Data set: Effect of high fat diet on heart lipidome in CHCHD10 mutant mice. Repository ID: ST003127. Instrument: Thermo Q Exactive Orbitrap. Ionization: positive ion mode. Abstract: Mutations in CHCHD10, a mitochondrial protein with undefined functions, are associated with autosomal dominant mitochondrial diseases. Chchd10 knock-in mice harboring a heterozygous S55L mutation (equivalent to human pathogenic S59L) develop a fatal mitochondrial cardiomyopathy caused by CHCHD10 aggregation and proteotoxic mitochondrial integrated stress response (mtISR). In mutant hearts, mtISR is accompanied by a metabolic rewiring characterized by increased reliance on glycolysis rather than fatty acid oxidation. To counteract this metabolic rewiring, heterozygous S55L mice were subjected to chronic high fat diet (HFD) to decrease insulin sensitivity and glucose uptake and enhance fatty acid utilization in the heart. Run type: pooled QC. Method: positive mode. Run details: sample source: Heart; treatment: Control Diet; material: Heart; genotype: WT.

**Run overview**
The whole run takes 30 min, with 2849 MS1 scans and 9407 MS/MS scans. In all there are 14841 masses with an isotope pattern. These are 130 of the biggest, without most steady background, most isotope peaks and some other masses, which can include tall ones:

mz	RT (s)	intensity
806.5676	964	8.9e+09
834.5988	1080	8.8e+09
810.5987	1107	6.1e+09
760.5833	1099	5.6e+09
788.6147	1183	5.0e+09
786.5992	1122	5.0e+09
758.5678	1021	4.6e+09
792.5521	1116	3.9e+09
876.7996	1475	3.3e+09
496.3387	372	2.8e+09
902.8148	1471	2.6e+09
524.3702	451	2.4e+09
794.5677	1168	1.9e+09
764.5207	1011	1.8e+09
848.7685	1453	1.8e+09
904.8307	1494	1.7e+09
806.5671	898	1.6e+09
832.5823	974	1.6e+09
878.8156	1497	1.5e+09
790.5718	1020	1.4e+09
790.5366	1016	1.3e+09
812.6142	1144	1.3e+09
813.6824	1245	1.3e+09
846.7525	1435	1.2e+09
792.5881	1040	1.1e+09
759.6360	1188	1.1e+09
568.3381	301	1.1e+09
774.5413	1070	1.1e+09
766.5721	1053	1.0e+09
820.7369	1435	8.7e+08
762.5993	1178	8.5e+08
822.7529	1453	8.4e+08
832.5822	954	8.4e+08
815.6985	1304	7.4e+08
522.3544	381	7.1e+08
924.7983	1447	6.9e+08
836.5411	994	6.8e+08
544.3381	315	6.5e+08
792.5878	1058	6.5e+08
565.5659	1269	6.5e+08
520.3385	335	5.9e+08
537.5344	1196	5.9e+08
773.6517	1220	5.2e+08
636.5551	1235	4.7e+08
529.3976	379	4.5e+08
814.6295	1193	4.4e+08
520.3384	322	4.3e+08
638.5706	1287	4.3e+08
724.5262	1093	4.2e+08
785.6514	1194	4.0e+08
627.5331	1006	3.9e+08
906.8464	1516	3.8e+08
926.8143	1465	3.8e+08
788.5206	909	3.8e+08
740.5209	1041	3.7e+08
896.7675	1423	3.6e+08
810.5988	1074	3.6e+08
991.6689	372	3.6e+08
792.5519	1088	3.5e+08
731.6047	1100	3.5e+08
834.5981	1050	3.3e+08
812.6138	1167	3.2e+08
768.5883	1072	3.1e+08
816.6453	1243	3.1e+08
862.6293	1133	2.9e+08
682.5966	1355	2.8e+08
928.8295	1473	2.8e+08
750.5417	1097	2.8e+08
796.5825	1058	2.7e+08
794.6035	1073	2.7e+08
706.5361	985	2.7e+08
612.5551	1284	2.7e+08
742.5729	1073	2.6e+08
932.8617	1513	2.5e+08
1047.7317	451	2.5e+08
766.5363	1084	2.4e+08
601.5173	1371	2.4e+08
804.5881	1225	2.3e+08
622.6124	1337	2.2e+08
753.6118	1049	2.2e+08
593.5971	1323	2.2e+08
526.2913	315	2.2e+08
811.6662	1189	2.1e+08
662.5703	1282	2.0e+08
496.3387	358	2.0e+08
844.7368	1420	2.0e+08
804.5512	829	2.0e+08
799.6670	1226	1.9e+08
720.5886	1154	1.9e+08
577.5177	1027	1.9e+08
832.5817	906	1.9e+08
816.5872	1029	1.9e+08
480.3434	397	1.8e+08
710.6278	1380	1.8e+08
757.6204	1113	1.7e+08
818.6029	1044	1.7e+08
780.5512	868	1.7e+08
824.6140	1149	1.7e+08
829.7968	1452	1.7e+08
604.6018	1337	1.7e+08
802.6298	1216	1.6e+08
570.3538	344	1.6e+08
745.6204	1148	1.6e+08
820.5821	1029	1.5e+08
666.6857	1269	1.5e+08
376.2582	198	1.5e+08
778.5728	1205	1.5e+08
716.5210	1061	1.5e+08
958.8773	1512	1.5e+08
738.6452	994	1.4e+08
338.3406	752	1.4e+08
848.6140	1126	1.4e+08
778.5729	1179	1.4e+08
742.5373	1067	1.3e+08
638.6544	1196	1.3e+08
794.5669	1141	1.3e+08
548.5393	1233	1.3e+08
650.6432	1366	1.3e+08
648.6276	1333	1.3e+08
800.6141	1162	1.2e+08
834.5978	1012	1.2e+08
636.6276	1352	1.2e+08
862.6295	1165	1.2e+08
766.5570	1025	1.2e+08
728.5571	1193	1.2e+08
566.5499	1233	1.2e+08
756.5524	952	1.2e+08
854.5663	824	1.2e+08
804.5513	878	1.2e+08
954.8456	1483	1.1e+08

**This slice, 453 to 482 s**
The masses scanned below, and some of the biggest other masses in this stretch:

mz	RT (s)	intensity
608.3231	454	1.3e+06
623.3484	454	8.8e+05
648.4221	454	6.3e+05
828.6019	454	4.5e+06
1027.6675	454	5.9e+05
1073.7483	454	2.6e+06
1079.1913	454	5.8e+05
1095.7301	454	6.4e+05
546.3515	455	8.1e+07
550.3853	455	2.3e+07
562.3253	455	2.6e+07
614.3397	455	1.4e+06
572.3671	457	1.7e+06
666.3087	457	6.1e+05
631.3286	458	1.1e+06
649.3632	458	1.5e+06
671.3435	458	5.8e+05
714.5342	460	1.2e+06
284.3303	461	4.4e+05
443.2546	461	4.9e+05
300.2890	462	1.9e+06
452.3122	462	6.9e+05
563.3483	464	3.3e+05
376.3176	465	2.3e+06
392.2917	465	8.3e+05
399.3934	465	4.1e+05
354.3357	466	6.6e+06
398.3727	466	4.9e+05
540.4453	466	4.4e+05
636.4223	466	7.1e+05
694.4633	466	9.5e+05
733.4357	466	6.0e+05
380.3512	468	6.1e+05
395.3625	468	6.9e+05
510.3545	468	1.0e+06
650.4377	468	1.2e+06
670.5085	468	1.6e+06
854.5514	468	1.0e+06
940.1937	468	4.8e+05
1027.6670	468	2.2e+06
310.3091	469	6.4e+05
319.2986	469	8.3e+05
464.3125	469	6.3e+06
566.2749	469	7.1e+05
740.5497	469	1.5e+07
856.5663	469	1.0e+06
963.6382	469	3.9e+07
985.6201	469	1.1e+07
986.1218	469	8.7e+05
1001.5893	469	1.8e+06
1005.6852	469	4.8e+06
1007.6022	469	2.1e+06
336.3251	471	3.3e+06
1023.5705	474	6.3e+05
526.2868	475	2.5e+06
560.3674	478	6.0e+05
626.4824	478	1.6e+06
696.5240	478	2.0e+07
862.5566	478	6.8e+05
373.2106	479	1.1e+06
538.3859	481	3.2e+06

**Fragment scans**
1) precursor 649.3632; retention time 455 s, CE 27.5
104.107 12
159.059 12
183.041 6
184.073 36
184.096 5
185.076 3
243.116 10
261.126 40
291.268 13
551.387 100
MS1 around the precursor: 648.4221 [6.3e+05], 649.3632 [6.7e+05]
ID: C31H58N2O8PS+; most likely C31H57N2O8PS as [M+H]+. No structure assigned. Estimated probability 0.96. Likely class: Carboxylic acids and derivatives.
Peak formulas, by exact mass: 551.387 C31H55N2O4S+ loss of H3PO4; 291.268 C20H35O+; 184.096 C9H14NO3+; 183.041 C5H12O5P+; 159.059 C6H11N2OS+; 104.107 C5H14NO+
Ranked candidates for C31H57N2O8PS [M+H]+: CCCCCC=CCC=CCCCCCCCCCC(=O)SCCNC(=O)CCNC(=O)C(O)C(C)(C)COP(=O)(O)O (in silico) (0.21); other (0.79)

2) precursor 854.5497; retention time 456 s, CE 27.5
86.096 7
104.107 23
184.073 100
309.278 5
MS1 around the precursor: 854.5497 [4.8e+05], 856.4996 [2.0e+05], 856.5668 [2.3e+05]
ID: Best ion formula, uncertain: C46H81NO11P+. This scan alone may not settle the call. Estimated probability 0.73.
Peak formulas, by exact mass: 309.278 C20H37O2+; 104.107 C5H14NO+; 86.096 C5H12N+
Ranked candidates for C46H80NO11P [M+H]+: PC(18:4(6Z,9Z,12Z,15Z)/PGF1alpha), CCC=CCC=CCC=CCC=CCCCCC(=O)OCC(COP(=O)([O-])OCC[N+](C)(C)C)OC(=O)CCCCCCC1C(O)CC(O)C1C=CC(O)CCCCC (0.15); other (0.85)

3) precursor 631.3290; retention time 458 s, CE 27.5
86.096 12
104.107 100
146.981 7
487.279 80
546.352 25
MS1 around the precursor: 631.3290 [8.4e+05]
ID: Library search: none. No confident formula. Small ions: 104.107 C5H14NO+, 86.096 C5H12N+. Possible markers: 104.107 (choline).

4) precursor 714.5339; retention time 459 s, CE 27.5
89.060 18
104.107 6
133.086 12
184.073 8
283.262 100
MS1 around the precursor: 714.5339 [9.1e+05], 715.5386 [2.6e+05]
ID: [M+NH4]+ of C36H72O12; probably CCCCCCCCCCCCCCCC(=O)OCCOCCOCCOCCOCCOCCOCCOCCOCCOCCO or a near isomer. Estimated probability 0.72. Likely class: Fatty Acyls.
Peak formulas, by exact mass: 283.262 C18H35O2+; 133.086 C6H13O3+; 89.060 C4H9O2+

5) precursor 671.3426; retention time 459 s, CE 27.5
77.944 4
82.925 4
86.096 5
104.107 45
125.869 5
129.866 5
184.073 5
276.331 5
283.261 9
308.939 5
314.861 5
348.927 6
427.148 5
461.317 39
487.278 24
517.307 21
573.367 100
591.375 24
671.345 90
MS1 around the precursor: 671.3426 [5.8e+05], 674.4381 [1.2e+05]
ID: Appears at about the same time as scan 1, and together they fit one molecule, C31H57N2O8PS, as [M+H]+ there and [M+Na]+ here. So this ion is probably C31H57N2NaO8PS+.
Peak formulas, by exact mass: 671.345 precursor; 573.367 C31H54N2NaO4S+ loss of H3PO4; 427.148 C18H29NaO8P+; 104.107 C5H14NO+; 86.096 C5H12N+

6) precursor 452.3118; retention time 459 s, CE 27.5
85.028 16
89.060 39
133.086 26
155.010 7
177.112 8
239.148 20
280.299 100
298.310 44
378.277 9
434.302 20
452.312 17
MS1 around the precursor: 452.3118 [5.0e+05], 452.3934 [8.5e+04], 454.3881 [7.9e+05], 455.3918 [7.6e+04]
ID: Best ion formula, uncertain: C22H47NO6P+. Estimated probability 0.66.
Peak formulas, by exact mass: 452.312 precursor; 434.302 C22H45NO5P+ loss of H2O; 378.277 C19H41NO4P+ loss of C3H6O2; 298.310 C19H40NO+ loss of C3H7O5P; 280.299 C19H38N+ loss of C3H9O6P; 155.010 C3H8O5P+; 85.028 C4H5O2+

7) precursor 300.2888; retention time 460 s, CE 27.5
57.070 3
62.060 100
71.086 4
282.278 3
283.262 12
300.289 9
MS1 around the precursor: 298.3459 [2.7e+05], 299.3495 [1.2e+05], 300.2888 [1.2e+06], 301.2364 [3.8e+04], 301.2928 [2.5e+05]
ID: [M+H]+, C18H37NO2, CCCCCCCCCCCCCCCC(=O)NCCO, Palmitoylethanolamide [level 2] Chain isomers are possible. Compound class: Organic acids and derivatives / Carboximidic acids and derivatives.
Peak formulas, by exact mass: 300.289 precursor; 283.262 C18H35O2+ loss of NH3; 282.278 C18H36NO+ loss of H2O; 71.086 C5H11+; 62.060 C2H8NO+; 57.070 C4H9+

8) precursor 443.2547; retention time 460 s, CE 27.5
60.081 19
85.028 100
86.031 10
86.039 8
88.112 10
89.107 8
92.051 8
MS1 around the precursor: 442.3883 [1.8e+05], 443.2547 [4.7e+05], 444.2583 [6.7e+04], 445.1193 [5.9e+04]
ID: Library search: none. No confident formula. Small ions: 89.107 C4H13N2+, 88.112 C5H14N+, 85.028 C4H5O2+, 60.081 C3H10N+. Possible markers: 85.028 (the acylcarnitine marker).

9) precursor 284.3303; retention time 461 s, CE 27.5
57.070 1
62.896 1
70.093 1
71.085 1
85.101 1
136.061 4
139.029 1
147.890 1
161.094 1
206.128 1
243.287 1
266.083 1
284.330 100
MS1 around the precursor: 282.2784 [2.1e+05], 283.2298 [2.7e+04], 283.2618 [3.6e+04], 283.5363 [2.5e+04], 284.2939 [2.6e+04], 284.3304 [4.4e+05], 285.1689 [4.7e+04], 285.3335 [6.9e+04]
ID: Composition C19H42N+; not identified further. This scan alone may not settle the call.

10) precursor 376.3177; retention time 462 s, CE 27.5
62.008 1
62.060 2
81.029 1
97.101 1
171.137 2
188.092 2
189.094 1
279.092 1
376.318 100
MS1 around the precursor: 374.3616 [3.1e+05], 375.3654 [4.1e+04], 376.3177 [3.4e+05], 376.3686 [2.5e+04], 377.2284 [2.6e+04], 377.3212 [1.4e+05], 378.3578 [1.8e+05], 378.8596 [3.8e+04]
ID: Composition C22H43NNaO2+; not identified further. Another ion of the same compound would help confirm this.

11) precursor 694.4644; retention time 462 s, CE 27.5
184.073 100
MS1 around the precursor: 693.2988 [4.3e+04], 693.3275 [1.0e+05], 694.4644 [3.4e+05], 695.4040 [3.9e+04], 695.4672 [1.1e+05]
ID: A weak lead: PS 29:0, C35H68NO10P, [M+H]+. Estimated probability 0.54.

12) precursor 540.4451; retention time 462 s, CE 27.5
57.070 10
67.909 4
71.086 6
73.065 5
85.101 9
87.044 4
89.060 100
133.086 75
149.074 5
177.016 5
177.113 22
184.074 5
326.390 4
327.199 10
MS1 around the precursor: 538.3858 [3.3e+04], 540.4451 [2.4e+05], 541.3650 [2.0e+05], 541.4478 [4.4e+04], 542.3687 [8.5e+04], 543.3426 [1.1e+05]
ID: Tentatively CCCCCCCCCCCCCCOCCOCCOCCOCCOCCOCCOCCO or a related isomer (C28H58O8, [M+NH4]+). Estimated probability 0.59. Likely class: Organooxygen compounds.
Peak formulas, by exact mass: 87.044 C4H7O2+; 85.101 C6H13+; 73.065 C4H9O+; 71.086 C5H11+; 57.070 C4H9+

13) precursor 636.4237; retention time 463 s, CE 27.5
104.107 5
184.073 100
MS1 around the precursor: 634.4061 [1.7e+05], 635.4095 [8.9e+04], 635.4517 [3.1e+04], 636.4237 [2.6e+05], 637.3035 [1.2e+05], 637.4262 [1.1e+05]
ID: Probably PC 24:1;O, C32H62NO9P, as [M+H]+. Estimated probability 0.88.
Peak formulas, by exact mass: 104.107 C5H14NO+

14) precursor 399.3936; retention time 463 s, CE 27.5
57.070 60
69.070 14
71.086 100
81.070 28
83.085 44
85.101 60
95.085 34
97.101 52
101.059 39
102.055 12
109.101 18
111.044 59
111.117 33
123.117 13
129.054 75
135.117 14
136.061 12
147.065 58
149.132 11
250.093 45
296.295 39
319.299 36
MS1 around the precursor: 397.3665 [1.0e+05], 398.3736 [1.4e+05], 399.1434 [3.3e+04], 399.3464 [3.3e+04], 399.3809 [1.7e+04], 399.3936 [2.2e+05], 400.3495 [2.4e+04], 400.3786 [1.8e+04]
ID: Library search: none. No confident formula. Small ions: 149.132 C11H17+, 147.065 C6H11O4+, 136.061 C5H6N5+, 135.117 C10H15+, 129.054 C6H9O3+, 123.117 C9H15+, 111.117 C8H15+, 111.044 C6H7O2+, 109.101 C8H13+, 102.055 C4H8NO2+, 101.059 C5H9O2+, 97.101 C7H13+, 95.085 C7H11+, 85.101 C6H13+, 83.085 C6H11+, 81.070 C6H9+, 71.086 C5H11+, 69.070 C5H9+, 57.070 C4H9+.

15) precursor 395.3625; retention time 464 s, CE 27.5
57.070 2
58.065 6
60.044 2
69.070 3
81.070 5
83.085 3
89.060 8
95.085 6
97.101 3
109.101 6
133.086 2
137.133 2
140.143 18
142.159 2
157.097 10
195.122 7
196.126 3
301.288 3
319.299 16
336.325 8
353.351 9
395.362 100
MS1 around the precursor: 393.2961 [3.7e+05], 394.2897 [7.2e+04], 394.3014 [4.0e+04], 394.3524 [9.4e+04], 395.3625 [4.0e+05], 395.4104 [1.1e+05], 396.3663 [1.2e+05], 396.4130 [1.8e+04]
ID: Best ion formula, uncertain: C24H47N2O2+. Estimated probability 0.57.
Peak formulas, by exact mass: 395.362 precursor; 336.325 C22H42NO+ loss of C2H5NO; 319.299 C22H39O+ loss of C2H8N2O; 301.288 C22H37+; 157.097 C7H13N2O2+; 142.159 C9H20N+; 140.143 C9H18N+; 137.133 C10H17+; 109.101 C8H13+; 97.101 C7H13+; 95.085 C7H11+; 83.085 C6H11+; 81.070 C6H9+; 69.070 C5H9+; 60.044 C2H6NO+; 58.065 C3H8N+; 57.070 C4H9+

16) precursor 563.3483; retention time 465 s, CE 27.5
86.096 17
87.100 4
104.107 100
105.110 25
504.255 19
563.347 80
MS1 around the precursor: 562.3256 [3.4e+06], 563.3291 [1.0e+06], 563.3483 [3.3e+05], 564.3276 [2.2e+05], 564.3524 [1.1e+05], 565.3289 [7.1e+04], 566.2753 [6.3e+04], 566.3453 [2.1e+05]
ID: C29H52N2NaO5S+; most likely C29H52N2O5S as [M+Na]+. No structure assigned. Estimated probability 0.89. Likely class: Fatty Acyls. Another ion of the same compound would help confirm this. The spectrum may be mixed.
Peak formulas, by exact mass: 563.347 precursor; 104.107 C5H14NO+; 86.096 C5H12N+

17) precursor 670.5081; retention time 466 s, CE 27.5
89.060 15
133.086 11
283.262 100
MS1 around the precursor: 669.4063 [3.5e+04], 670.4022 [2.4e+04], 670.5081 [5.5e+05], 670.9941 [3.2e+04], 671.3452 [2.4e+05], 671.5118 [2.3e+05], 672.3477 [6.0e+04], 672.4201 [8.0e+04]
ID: Tentatively CCCCCCCCCCCCCCCC(=O)OCCOCCOCCOCCOCCOCCOCCOCCOCCO or a related isomer (C34H68O11, [M+NH4]+). Estimated probability 0.51. Likely class: Fatty Acyls.
Peak formulas, by exact mass: 283.262 C18H35O2+; 133.086 C6H13O3+; 89.060 C4H9O2+

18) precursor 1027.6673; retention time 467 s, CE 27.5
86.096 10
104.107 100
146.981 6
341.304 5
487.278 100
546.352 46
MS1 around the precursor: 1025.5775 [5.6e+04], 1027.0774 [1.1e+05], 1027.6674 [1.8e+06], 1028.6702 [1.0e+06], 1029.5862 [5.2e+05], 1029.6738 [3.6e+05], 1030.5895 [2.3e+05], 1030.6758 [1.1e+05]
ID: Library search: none. No confident formula. Small ions: 104.107 C5H14NO+, 86.096 C5H12N+. Possible markers: 104.107 (choline).

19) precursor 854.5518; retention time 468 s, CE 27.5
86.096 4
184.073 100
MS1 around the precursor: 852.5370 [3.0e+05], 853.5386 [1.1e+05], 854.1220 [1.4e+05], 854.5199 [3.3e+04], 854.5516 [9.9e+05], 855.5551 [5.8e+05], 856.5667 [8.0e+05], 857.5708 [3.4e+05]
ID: Tentatively PC(18:4(6Z,9Z,12Z,15Z)/PGF1alpha), CCC=CCC=CCC=CCC=CCCCCC(=O)OCC(COP(=O)([O-])OCC[N+](C)(C)C)OC(=O)CCCCCCC1C(O)CC(O)C1C=CC(O)CCCCC or a related isomer (C46H80NO11P, [M+H]+). Estimated probability 0.51.
Peak formulas, by exact mass: 86.096 C5H12N+
Ranked candidates for C46H80NO11P [M+H]+: PC(18:4(6Z,9Z,12Z,15Z)/PGF1alpha), CCC=CCC=CCC=CCC=CCCCCC(=O)OCC(COP(=O)([O-])OCC[N+](C)(C)C)OC(=O)CCCCCCC1C(O)CC(O)C1C=CC(O)CCCCC (0.23); CCC=CCC(O)C=CC1C2CC(OO2)C1CC=CCCCC(=O)OC(COC(=O)CCCCCCCC=CCCCCCCCC)COP(=O)([O-])OCC[N+](C)(C)C (0.03); other (0.74)

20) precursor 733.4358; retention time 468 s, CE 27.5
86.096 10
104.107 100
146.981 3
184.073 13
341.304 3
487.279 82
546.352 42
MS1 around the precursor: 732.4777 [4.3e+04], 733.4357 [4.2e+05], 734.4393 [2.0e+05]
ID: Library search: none. No confident formula. Small ions: 104.107 C5H14NO+, 86.096 C5H12N+. Possible markers: 104.107 (choline).

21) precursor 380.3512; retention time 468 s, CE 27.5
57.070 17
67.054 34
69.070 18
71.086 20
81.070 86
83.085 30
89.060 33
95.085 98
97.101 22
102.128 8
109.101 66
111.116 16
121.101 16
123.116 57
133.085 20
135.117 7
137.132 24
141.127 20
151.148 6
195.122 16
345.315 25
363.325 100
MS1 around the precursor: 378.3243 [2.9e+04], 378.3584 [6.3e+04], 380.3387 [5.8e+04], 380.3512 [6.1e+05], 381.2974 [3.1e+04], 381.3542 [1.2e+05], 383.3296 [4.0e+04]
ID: C24H46NO2+; most likely C24H42O2 as [M+NH4]+. No structure assigned. Estimated probability 0.84.
Peak formulas, by exact mass: 363.325 C24H43O2+ loss of NH3; 345.315 C24H41O+ loss of H2O + NH3; 151.148 C11H19+; 141.127 C9H17O+; 137.132 C10H17+; 135.117 C10H15+; 123.116 C9H15+; 121.101 C9H13+; 111.116 C8H15+; 109.101 C8H13+; 97.101 C7H13+; 95.085 C7H11+; 83.085 C6H11+; 81.070 C6H9+; 71.086 C5H11+; 69.070 C5H9+; 67.054 C5H7+; 57.070 C4H9+

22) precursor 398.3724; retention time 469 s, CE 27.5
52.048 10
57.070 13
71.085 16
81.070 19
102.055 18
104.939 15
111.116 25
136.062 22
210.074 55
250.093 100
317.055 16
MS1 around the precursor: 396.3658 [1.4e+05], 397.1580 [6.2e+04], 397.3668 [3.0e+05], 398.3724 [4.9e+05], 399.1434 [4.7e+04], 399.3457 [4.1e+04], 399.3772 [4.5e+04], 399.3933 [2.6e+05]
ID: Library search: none. No confident formula. Small ions: 136.062 C5H6N5+, 111.116 C8H15+, 102.055 C4H8NO2+, 81.070 C6H9+, 71.085 C5H11+, 57.070 C4H9+. Possible markers: 136.062 (protonated adenine).

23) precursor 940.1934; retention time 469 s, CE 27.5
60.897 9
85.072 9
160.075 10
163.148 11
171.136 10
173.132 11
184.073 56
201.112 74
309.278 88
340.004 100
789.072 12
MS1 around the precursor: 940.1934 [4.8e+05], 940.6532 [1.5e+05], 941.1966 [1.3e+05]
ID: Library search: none. No confident formula. Small ions: 173.132 C13H17+, 163.148 C12H19+.

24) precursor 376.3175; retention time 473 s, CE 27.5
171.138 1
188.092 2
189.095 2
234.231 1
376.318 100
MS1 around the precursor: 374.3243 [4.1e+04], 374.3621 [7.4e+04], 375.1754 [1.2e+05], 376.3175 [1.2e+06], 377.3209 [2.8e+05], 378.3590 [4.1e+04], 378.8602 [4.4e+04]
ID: Composition C22H43NNaO2+; not identified further. Another ion of the same compound would help confirm this.

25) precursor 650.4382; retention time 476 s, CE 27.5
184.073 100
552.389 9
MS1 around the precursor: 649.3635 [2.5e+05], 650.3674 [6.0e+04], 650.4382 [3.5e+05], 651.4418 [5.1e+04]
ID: A weak lead: PC 25:1;O, C33H64NO9P, [M+H]+. Estimated probability 0.51.

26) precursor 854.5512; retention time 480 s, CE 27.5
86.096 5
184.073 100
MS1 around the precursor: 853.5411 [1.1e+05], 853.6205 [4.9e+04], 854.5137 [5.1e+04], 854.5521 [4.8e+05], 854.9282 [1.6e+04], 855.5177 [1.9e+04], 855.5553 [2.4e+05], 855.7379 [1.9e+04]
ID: Best ion formula, uncertain: C46H81NO11P+. Estimated probability 0.72.
Peak formulas, by exact mass: 86.096 C5H12N+

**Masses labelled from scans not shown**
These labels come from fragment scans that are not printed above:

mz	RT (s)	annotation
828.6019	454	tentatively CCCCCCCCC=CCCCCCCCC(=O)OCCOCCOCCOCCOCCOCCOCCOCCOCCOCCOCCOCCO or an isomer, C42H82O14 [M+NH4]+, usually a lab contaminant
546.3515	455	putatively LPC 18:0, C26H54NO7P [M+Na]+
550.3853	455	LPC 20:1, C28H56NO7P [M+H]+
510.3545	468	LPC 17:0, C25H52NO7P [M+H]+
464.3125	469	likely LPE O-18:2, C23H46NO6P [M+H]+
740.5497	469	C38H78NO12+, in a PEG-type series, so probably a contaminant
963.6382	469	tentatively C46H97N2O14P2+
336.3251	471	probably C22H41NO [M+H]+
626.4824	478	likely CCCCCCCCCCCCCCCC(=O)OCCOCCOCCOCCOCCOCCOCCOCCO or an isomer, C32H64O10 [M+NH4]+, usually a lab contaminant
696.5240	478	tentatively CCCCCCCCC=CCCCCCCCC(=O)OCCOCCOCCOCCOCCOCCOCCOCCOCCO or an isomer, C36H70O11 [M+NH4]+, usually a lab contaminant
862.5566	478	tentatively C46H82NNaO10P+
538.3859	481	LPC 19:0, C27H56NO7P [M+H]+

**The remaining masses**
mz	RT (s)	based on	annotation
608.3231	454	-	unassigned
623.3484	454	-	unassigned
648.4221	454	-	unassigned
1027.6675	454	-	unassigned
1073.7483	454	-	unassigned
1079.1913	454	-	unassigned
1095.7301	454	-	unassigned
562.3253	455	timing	probably [M+K]+ of the molecule that gives 546.3515 (putatively LPC 18:0)
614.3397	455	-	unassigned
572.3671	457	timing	probably [M+Na]+ of the molecule that gives 550.3853 (LPC 20:1)
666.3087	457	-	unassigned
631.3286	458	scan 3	unassigned
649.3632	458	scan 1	probably C31H57N2O8PS [M+H]+
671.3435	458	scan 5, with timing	probably [M+Na]+ of the molecule that gives 649.3632 (C31H57N2O8PS)
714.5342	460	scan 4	likely CCCCCCCCCCCCCCCC(=O)OCCOCCOCCOCCOCCOCCOCCOCCOCCOCCO or an isomer, C36H72O12 [M+NH4]+, usually a lab contaminant
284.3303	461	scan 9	probably C19H42N+
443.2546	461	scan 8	unassigned
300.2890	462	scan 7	putatively Palmitoylethanolamide or an isomer, C18H37NO2 [M+H]+
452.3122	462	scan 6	tentatively C22H47NO6P+
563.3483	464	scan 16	probably C29H52N2O5S [M+Na]+ (the spectrum may be mixed)
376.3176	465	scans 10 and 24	probably C22H43NNaO2+, which with 354.3357 and 392.2917 fits [M+Na]+ of C22H43NO2
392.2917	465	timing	probably [M+K]+ of the molecule that gives 376.3176 (C22H43NO2)
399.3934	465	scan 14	unassigned
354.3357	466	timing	probably [M+H]+ of the molecule that gives 376.3176 (C22H43NO2)
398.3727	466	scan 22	unassigned
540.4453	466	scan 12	tentatively CCCCCCCCCCCCCCOCCOCCOCCOCCOCCOCCOCCO or an isomer, C28H58O8 [M+NH4]+, usually a lab contaminant
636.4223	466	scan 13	likely PC 24:1;O, C32H62NO9P [M+H]+
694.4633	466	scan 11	tentatively PS 29:0, C35H68NO10P [M+H]+
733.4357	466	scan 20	unassigned
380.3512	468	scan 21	probably C24H42O2 [M+NH4]+
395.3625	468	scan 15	tentatively C24H47N2O2+
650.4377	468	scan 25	tentatively PC 25:1;O, C33H64NO9P [M+H]+
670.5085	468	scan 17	tentatively CCCCCCCCCCCCCCCC(=O)OCCOCCOCCOCCOCCOCCOCCOCCOCCO or an isomer, C34H68O11 [M+NH4]+, usually a lab contaminant
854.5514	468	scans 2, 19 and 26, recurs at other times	tentatively PC(18:4(6Z,9Z,12Z,15Z)/PGF1alpha) or an isomer, C46H80NO11P [M+H]+ (perhaps background, or a peak's tail)
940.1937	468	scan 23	unassigned
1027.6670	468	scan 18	unassigned
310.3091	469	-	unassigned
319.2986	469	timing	probably [M+H-NH3]+ of the molecule that gives 336.3251 (C22H41NO)
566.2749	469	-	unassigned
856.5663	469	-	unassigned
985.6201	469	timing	probably [M+Na]+ of the molecule that gives 963.6382 (tentatively C46H96N2O14P2)
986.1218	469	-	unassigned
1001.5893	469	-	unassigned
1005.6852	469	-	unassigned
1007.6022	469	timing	probably [M+2Na-H]+ of the molecule that gives 963.6382 (tentatively C46H96N2O14P2)
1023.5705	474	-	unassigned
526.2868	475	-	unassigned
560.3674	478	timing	probably [M+Na]+ of the molecule that gives 538.3859 (LPC 19:0)
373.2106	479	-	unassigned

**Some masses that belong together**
- At 455 s, 2 masses probably come from one molecule, putatively LPC 18:0 (C26H54NO7P): 546.3515 [M+Na]+ and 562.3253 [M+K]+.
- At 455 s, 2 masses probably come from one molecule, LPC 20:1 (C28H56NO7P): 550.3853 [M+H]+ and 572.3671 [M+Na]+.
- At 458 s, 2 masses probably come from one molecule, C31H57N2O8PS: 649.3632 [M+H]+ and 671.3435 [M+Na]+.
- At 465 s, 3 masses probably come from one molecule, C22H43NO2: 376.3176 [M+Na]+, 354.3357 [M+H]+ and 392.2917 [M+K]+.
- At 469 s, 3 masses probably come from one molecule, C46H96N2O14P2: 963.6382 [M+H]+, 985.6201 [M+Na]+ and 1007.6022 [M+2Na-H]+.
- At 471 s, 2 masses probably come from one molecule, C22H41NO: 336.3251 [M+H]+ and 319.2986 [M+H-NH3]+.
- At 481 s, 2 masses probably come from one molecule, LPC 19:0 (C27H56NO7P): 538.3859 [M+H]+ and 560.3674 [M+Na]+.